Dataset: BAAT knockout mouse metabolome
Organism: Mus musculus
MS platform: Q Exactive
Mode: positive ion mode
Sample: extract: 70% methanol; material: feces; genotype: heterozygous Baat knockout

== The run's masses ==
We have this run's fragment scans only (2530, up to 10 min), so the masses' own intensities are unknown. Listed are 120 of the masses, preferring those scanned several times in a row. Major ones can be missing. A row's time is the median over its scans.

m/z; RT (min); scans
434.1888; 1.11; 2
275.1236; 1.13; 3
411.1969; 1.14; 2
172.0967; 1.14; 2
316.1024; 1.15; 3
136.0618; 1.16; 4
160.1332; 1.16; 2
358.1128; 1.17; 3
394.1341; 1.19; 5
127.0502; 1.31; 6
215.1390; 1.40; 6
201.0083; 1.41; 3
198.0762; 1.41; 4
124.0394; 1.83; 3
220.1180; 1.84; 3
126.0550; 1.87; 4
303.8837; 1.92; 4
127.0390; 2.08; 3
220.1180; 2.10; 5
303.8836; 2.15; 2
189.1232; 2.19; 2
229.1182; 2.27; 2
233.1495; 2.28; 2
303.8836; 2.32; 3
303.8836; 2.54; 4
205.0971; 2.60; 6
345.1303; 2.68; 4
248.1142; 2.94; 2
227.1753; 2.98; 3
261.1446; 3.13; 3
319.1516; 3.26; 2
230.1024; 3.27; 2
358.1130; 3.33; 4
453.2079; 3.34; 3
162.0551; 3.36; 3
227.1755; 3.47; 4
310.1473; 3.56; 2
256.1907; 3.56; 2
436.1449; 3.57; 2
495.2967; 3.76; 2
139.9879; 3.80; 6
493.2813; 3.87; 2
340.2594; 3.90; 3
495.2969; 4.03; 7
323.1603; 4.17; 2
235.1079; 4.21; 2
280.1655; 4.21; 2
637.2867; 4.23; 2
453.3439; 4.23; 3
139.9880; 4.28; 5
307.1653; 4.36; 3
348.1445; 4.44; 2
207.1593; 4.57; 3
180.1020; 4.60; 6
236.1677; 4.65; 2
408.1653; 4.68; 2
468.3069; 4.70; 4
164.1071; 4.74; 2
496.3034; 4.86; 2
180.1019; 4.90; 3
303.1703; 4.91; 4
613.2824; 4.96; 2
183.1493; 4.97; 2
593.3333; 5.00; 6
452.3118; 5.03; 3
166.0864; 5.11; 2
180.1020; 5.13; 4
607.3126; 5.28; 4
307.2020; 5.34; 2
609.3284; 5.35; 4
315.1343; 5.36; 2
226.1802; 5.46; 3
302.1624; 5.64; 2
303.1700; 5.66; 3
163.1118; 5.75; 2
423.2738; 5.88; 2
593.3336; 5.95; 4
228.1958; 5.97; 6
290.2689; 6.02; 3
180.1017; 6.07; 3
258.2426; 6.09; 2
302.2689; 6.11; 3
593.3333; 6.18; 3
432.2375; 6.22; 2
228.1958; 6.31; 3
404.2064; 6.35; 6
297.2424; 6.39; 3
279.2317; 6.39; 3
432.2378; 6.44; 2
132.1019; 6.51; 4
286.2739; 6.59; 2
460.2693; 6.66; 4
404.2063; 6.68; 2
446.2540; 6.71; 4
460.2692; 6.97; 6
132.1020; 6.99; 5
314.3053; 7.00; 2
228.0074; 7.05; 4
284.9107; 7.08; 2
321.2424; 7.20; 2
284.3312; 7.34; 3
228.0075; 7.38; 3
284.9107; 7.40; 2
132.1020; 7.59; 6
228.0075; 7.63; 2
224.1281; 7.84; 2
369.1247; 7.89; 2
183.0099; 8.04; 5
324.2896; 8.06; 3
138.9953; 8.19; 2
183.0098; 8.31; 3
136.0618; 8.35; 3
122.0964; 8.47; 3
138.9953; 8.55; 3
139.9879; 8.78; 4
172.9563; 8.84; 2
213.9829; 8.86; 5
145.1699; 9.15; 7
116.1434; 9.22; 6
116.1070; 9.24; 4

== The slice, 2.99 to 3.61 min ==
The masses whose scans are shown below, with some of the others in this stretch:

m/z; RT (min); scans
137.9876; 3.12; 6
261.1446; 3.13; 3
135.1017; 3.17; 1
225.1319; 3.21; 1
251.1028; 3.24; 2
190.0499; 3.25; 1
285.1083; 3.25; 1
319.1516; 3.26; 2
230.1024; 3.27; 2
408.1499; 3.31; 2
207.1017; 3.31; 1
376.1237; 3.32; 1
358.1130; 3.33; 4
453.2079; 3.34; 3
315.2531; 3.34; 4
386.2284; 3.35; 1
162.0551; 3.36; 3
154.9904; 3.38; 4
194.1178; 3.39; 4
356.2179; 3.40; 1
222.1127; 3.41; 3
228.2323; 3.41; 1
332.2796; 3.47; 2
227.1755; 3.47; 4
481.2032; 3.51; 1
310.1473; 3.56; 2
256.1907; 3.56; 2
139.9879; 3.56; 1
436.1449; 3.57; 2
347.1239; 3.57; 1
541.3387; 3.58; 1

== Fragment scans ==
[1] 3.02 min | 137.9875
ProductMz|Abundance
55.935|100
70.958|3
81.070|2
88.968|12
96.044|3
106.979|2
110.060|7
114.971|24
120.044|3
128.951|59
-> Likely inorganic or metal-containing ion.

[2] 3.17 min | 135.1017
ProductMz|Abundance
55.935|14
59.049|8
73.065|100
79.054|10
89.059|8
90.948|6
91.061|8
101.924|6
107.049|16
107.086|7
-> [M+H]+ of C6H14O3; best candidate, uncertain: 2-(2-Ethoxyethoxy)ethanol, CCOCCOCCO. Class: Organooxygen compounds.
Fragment ions:
m/z 89.059 C4H9O2+
m/z 73.065 C4H9O+
m/z 59.049 C3H7O+
Chance of each structure for C6H14O3 [M+H]+:
2-(2-Ethoxyethoxy)ethanol, CCOCCOCCO 0.66
none of these 0.34

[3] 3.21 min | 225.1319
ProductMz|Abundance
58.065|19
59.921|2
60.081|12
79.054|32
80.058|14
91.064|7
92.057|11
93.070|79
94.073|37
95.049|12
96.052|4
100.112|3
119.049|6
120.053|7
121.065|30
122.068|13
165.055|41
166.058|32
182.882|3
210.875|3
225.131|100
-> Neutral losses: C3H9N to 166.058. By mass alone: 121.065 C8H9O+, 95.049 C6H7O+, 93.070 C7H9+, 79.054 C6H7+, 60.081 C3H10N+, 58.065 C3H8N+.

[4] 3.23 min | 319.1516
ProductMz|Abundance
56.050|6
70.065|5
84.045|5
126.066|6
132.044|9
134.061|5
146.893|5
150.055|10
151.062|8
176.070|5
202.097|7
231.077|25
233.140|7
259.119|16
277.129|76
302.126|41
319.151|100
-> Tentative composition C14H19N6O3+. This scan alone may not settle the call.
Fragment ions:
m/z 319.151 C14H19N6O3+ (precursor)
m/z 277.129 C13H17N4O3+
m/z 259.119 C13H15N4O2+
m/z 233.140 C12H17N4O+
m/z 231.077 C12H11N2O3+
m/z 202.097 C11H12N3O+
m/z 176.070 C10H10NO2+
m/z 151.062 C6H7N4O+
m/z 150.055 C8H8NO2+
m/z 134.061 C8H8NO+
m/z 132.044 C8H6NO+
m/z 126.066 C5H8N3O+
m/z 84.045 C4H6NO+
m/z 70.065 C4H8N+
m/z 56.050 C3H6N+

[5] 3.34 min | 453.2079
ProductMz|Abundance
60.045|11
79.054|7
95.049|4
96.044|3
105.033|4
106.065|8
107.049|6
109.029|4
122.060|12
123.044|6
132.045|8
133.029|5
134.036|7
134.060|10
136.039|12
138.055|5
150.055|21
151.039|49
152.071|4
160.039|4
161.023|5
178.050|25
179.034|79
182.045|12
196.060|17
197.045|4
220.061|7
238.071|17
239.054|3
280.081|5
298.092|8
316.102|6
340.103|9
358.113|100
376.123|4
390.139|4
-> Tentative composition C18H33N2O11+.
Fragment ions:
m/z 376.123 C15H22NO10+
m/z 358.113 C15H20NO9+
m/z 340.103 C15H18NO8+
m/z 238.071 C11H12NO5+
m/z 220.061 C11H10NO4+
m/z 197.045 C9H9O5+
m/z 196.060 C9H10NO4+
m/z 182.045 C8H8NO4+
m/z 179.034 C9H7O4+
m/z 178.050 C9H8NO3+
m/z 161.023 C9H5O3+
m/z 160.039 C9H6NO2+
m/z 151.039 C8H7O3+
m/z 150.055 C8H8NO2+
m/z 138.055 C7H8NO2+
m/z 136.039 C7H6NO2+
m/z 134.060 C8H8NO+
m/z 133.029 C8H5O2+
m/z 132.045 C8H6NO+
m/z 123.044 C7H7O2+
m/z 122.060 C7H8NO+
m/z 107.049 C7H7O+
m/z 106.065 C7H8N+
m/z 105.033 C7H5O+
m/z 95.049 C6H7O+
m/z 79.054 C6H7+
m/z 60.045 C2H6NO+

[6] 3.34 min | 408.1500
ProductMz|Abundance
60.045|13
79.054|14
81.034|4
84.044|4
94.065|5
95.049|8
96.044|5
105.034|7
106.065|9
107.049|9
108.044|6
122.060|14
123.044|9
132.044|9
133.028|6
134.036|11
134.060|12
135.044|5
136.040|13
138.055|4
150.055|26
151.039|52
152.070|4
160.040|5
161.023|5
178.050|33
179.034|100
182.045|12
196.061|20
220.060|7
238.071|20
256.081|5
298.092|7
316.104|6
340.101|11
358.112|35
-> Composition C16H26NO11+; not identified further.
Fragment ions:
m/z 358.112 C15H20NO9+
m/z 340.101 C15H18NO8+
m/z 298.092 C13H16NO7+
m/z 256.081 C11H14NO6+
m/z 220.060 C11H10NO4+
m/z 196.061 C9H10NO4+
m/z 182.045 C8H8NO4+
m/z 179.034 C9H7O4+
m/z 178.050 C9H8NO3+
m/z 161.023 C9H5O3+
m/z 160.040 C9H6NO2+
m/z 152.070 C8H10NO2+
m/z 151.039 C8H7O3+
m/z 150.055 C8H8NO2+
m/z 136.040 C7H6NO2+
m/z 135.044 C8H7O2+
m/z 134.060 C8H8NO+
m/z 134.036 C8H6O2+•
m/z 133.028 C8H5O2+
m/z 132.044 C8H6NO+
m/z 123.044 C7H7O2+
m/z 122.060 C7H8NO+
m/z 108.044 C6H6NO+
m/z 107.049 C7H7O+
m/z 106.065 C7H8N+
m/z 105.034 C7H5O+
m/z 96.044 C5H6NO+
m/z 95.049 C6H7O+
m/z 94.065 C6H8N+
m/z 81.034 C5H5O+
m/z 79.054 C6H7+
m/z 60.045 C2H6NO+

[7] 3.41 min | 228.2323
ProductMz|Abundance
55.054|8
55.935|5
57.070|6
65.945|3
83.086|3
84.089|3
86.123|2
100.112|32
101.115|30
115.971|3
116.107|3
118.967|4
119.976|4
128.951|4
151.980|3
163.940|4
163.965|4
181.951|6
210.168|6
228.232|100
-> Tentative composition C14H30NO+. This scan alone may not settle the call.

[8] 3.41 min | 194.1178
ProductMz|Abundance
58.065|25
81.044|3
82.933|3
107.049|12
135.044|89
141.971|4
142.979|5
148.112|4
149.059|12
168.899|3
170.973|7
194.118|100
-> [M]+ of C11H16NO2; best candidate, uncertain: (4-carboxyphenyl)methyl-trimethylazanium, C[N+](C)(C)Cc1ccc(C(=O)O)cc1.
Fragment ions:
m/z 194.118 C11H16NO2+ (precursor)
m/z 149.059 C9H9O2+
m/z 148.112 C10H14N+
m/z 135.044 C8H7O2+
m/z 107.049 C7H7O+
m/z 58.065 C3H8N+
Chance of each structure for C11H16NO2 [M]+:
(4-carboxyphenyl)methyl-trimethylazanium, C[N+](C)(C)Cc1ccc(C(=O)O)cc1 0.56
(3-carboxyphenyl)methyl-trimethylazanium, C[N+](C)(C)Cc1cccc(C(=O)O)c1 0.06
none of these 0.38

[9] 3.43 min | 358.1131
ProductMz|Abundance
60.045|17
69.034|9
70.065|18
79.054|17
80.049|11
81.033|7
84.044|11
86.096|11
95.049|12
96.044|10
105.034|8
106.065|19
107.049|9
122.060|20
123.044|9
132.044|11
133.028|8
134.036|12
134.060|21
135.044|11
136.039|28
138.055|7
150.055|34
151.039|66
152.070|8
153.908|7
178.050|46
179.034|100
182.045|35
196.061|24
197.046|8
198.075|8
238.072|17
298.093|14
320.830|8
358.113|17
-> Composition C15H20NO9+; not identified further.
Fragment ions:
m/z 358.113 C15H20NO9+ (precursor)
m/z 298.093 C13H16NO7+
m/z 238.072 C11H12NO5+
m/z 196.061 C9H10NO4+
m/z 182.045 C8H8NO4+
m/z 179.034 C9H7O4+
m/z 178.050 C9H8NO3+
m/z 152.070 C8H10NO2+
m/z 151.039 C8H7O3+
m/z 150.055 C8H8NO2+
m/z 138.055 C7H8NO2+
m/z 136.039 C7H6NO2+
m/z 135.044 C8H7O2+
m/z 134.060 C8H8NO+
m/z 134.036 C8H6O2+•
m/z 133.028 C8H5O2+
m/z 132.044 C8H6NO+
m/z 123.044 C7H7O2+
m/z 122.060 C7H8NO+
m/z 107.049 C7H7O+
m/z 106.065 C7H8N+
m/z 105.034 C7H5O+
m/z 96.044 C5H6NO+
m/z 95.049 C6H7O+
m/z 86.096 C5H12N+
m/z 84.044 C4H6NO+
m/z 81.033 C5H5O+
m/z 80.049 C5H6N+
m/z 79.054 C6H7+
m/z 70.065 C4H8N+
m/z 69.034 C4H5O+
m/z 60.045 C2H6NO+

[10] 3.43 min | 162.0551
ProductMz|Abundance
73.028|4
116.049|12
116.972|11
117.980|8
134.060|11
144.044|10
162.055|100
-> Likely formula C9H7NO2 ([M+H]+, ion C9H8NO2+).
Fragment ions:
m/z 162.055 C9H8NO2+ (precursor)
m/z 144.044 C9H6NO+
m/z 134.060 C8H8NO+
m/z 116.049 C8H6N+
m/z 73.028 C3H5O2+
Chance of each structure for C9H7NO2 [M+H]+:
2,8-Quinolinediol, O=c1ccc2cccc(O)c2[nH]1 0.45
3-hydroxy-1H-quinolin-2-one, O=c1[nH]c2ccccc2cc1O 0.07
quinoline-2,6-diol, Oc1ccc2nc(O)ccc2c1 0.07
2,4-Quinolinediol, Oc1cc(O)c2ccccc2n1 0.06
none of these 0.35

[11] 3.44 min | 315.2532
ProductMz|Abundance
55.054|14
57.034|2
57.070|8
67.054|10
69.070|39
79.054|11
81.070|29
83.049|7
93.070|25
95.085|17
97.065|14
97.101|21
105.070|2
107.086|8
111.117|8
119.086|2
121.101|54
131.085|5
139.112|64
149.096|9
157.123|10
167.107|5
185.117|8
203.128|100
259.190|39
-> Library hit: Dibutyl sebacate; C18H34O4; [M+H]+; CCCCOC(=O)CCCCCCCCC(=O)OCCCC.
Fragment ions:
m/z 259.190 C14H27O4+
m/z 203.128 C10H19O4+
m/z 185.117 C10H17O3+
m/z 167.107 C10H15O2+
m/z 157.123 C9H17O2+
m/z 149.096 C10H13O+
m/z 139.112 C9H15O+
m/z 131.085 C10H11+
m/z 121.101 C9H13+
m/z 119.086 C9H11+
m/z 111.117 C8H15+
m/z 107.086 C8H11+
m/z 105.070 C8H9+
m/z 97.101 C7H13+
m/z 97.065 C6H9O+
m/z 95.085 C7H11+
m/z 93.070 C7H9+
m/z 83.049 C5H7O+
m/z 81.070 C6H9+
m/z 79.054 C6H7+
m/z 69.070 C5H9+
m/z 67.054 C5H7+
m/z 57.070 C4H9+
m/z 57.034 C3H5O+
m/z 55.054 C4H7+

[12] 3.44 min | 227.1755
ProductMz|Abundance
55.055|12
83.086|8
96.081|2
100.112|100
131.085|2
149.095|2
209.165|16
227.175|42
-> Composition C12H23N2O2+; not identified further.
Fragment ions:
m/z 227.175 C12H23N2O2+ (precursor)
m/z 209.165 C12H21N2O+
m/z 100.112 C6H14N+
m/z 83.086 C6H11+
m/z 55.055 C4H7+

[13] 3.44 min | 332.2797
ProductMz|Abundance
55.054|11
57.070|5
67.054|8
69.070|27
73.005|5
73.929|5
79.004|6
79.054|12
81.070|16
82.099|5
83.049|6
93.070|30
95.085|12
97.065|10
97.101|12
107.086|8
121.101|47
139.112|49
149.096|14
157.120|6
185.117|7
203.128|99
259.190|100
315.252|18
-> Best structure, with high confidence: Dibutyl sebacate, CCCCOC(=O)CCCCCCCCC(=O)OCCCC (C18H34O4, [M+NH4]+). Class: Fatty Acyls.
Fragment ions:
m/z 315.252 C18H35O4+
m/z 259.190 C14H27O4+
m/z 203.128 C10H19O4+
m/z 149.096 C10H13O+
m/z 139.112 C9H15O+
m/z 121.101 C9H13+
m/z 107.086 C8H11+
m/z 97.101 C7H13+
m/z 97.065 C6H9O+
m/z 95.085 C7H11+
m/z 93.070 C7H9+
m/z 83.049 C5H7O+
m/z 81.070 C6H9+
m/z 79.054 C6H7+
m/z 69.070 C5H9+
m/z 67.054 C5H7+
m/z 57.070 C4H9+
m/z 55.054 C4H7+
Chance of each structure for C18H34O4 [M+NH4]+:
Dibutyl sebacate, CCCCOC(=O)CCCCCCCCC(=O)OCCCC 0.95
none of these 0.05

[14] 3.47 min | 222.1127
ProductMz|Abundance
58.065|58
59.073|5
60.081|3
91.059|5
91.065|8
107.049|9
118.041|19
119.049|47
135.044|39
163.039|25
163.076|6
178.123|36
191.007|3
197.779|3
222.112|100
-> Composition C12H16NO3+; not identified further.
Fragment ions:
m/z 222.112 C12H16NO3+ (precursor)
m/z 178.123 C11H16NO+
m/z 163.039 C9H7O3+
m/z 135.044 C8H7O2+
m/z 119.049 C8H7O+
m/z 118.041 C8H6O+•
m/z 107.049 C7H7O+
m/z 60.081 C3H10N+
m/z 58.065 C3H8N+

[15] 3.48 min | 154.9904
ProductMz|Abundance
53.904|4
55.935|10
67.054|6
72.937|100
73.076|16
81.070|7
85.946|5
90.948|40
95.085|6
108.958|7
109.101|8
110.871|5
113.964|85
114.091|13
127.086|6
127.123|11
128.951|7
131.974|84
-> Likely inorganic or metal-containing ion.

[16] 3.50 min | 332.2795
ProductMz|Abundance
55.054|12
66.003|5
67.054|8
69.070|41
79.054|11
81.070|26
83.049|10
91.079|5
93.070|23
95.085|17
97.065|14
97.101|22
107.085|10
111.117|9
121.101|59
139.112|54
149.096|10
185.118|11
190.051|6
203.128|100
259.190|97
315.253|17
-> Best structure, with high confidence: Dibutyl sebacate, CCCCOC(=O)CCCCCCCCC(=O)OCCCC (C18H34O4, [M+NH4]+).
Fragment ions:
m/z 315.253 C18H35O4+
m/z 259.190 C14H27O4+
m/z 203.128 C10H19O4+
m/z 149.096 C10H13O+
m/z 139.112 C9H15O+
m/z 121.101 C9H13+
m/z 111.117 C8H15+
m/z 107.085 C8H11+
m/z 97.101 C7H13+
m/z 97.065 C6H9O+
m/z 95.085 C7H11+
m/z 93.070 C7H9+
m/z 83.049 C5H7O+
m/z 81.070 C6H9+
m/z 79.054 C6H7+
m/z 69.070 C5H9+
m/z 67.054 C5H7+
m/z 55.054 C4H7+
Chance of each structure for C18H34O4 [M+NH4]+:
Dibutyl sebacate, CCCCOC(=O)CCCCCCCCC(=O)OCCCC 0.95
none of these 0.05

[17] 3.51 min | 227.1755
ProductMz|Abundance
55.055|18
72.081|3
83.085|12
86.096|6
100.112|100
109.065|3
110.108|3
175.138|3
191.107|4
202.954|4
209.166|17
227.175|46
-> Composition C12H23N2O2+; not identified further.
Fragment ions:
m/z 227.175 C12H23N2O2+ (precursor)
m/z 209.166 C12H21N2O+
m/z 100.112 C6H14N+
m/z 86.096 C5H12N+
m/z 83.085 C6H11+
m/z 55.055 C4H7+

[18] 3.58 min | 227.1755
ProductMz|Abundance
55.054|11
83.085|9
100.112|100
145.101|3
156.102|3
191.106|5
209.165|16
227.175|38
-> Composition C12H23N2O2+; not identified further.
Fragment ions:
m/z 227.175 C12H23N2O2+ (precursor)
m/z 209.165 C12H21N2O+
m/z 100.112 C6H14N+
m/z 83.085 C6H11+
m/z 55.054 C4H7+

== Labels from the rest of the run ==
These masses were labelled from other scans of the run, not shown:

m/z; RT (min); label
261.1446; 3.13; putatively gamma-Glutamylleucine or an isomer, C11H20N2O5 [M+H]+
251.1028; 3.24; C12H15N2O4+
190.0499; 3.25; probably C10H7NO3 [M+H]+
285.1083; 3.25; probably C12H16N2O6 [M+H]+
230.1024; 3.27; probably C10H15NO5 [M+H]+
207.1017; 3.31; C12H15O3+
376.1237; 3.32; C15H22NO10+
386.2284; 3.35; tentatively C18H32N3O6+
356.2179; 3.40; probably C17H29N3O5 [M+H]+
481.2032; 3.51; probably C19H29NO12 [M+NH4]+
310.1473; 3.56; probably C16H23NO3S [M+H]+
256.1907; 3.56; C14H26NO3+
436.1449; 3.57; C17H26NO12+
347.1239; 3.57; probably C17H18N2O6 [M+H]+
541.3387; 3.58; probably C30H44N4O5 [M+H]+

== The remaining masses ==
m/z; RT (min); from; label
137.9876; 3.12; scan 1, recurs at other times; probably an inorganic or metal-containing ion (perhaps background, or a peak's tail)
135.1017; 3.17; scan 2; tentatively 2-(2-Ethoxyethoxy)ethanol, C6H14O3 [M+H]+, usually a lab contaminant
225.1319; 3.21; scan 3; unlabelled
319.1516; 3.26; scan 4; tentatively C14H19N6O3+
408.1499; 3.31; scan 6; C16H26NO11+
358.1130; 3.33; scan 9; C15H20NO9+
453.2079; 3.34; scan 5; tentatively C18H33N2O11+
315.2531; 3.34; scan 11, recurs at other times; putatively Dibutyl sebacate, C18H34O4 [M+H]+, usually a lab contaminant (perhaps background, or a peak's tail)
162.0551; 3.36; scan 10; probably C9H7NO2 [M+H]+
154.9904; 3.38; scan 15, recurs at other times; probably an inorganic or metal-containing ion (perhaps background, or a peak's tail)
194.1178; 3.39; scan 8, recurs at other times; tentatively (4-carboxyphenyl)methyl-trimethylazanium, C11H16NO2 [M]+, usually a lab contaminant (perhaps background, or a peak's tail)
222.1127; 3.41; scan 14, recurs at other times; C12H16NO3+ (perhaps background, or a peak's tail)
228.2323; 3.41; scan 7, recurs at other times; tentatively C14H30NO+ (perhaps background, or a peak's tail)
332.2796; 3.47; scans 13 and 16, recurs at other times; Dibutyl sebacate, C18H34O4 [M+NH4]+, usually a lab contaminant (perhaps background, or a peak's tail)
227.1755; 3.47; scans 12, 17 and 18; C12H23N2O2+
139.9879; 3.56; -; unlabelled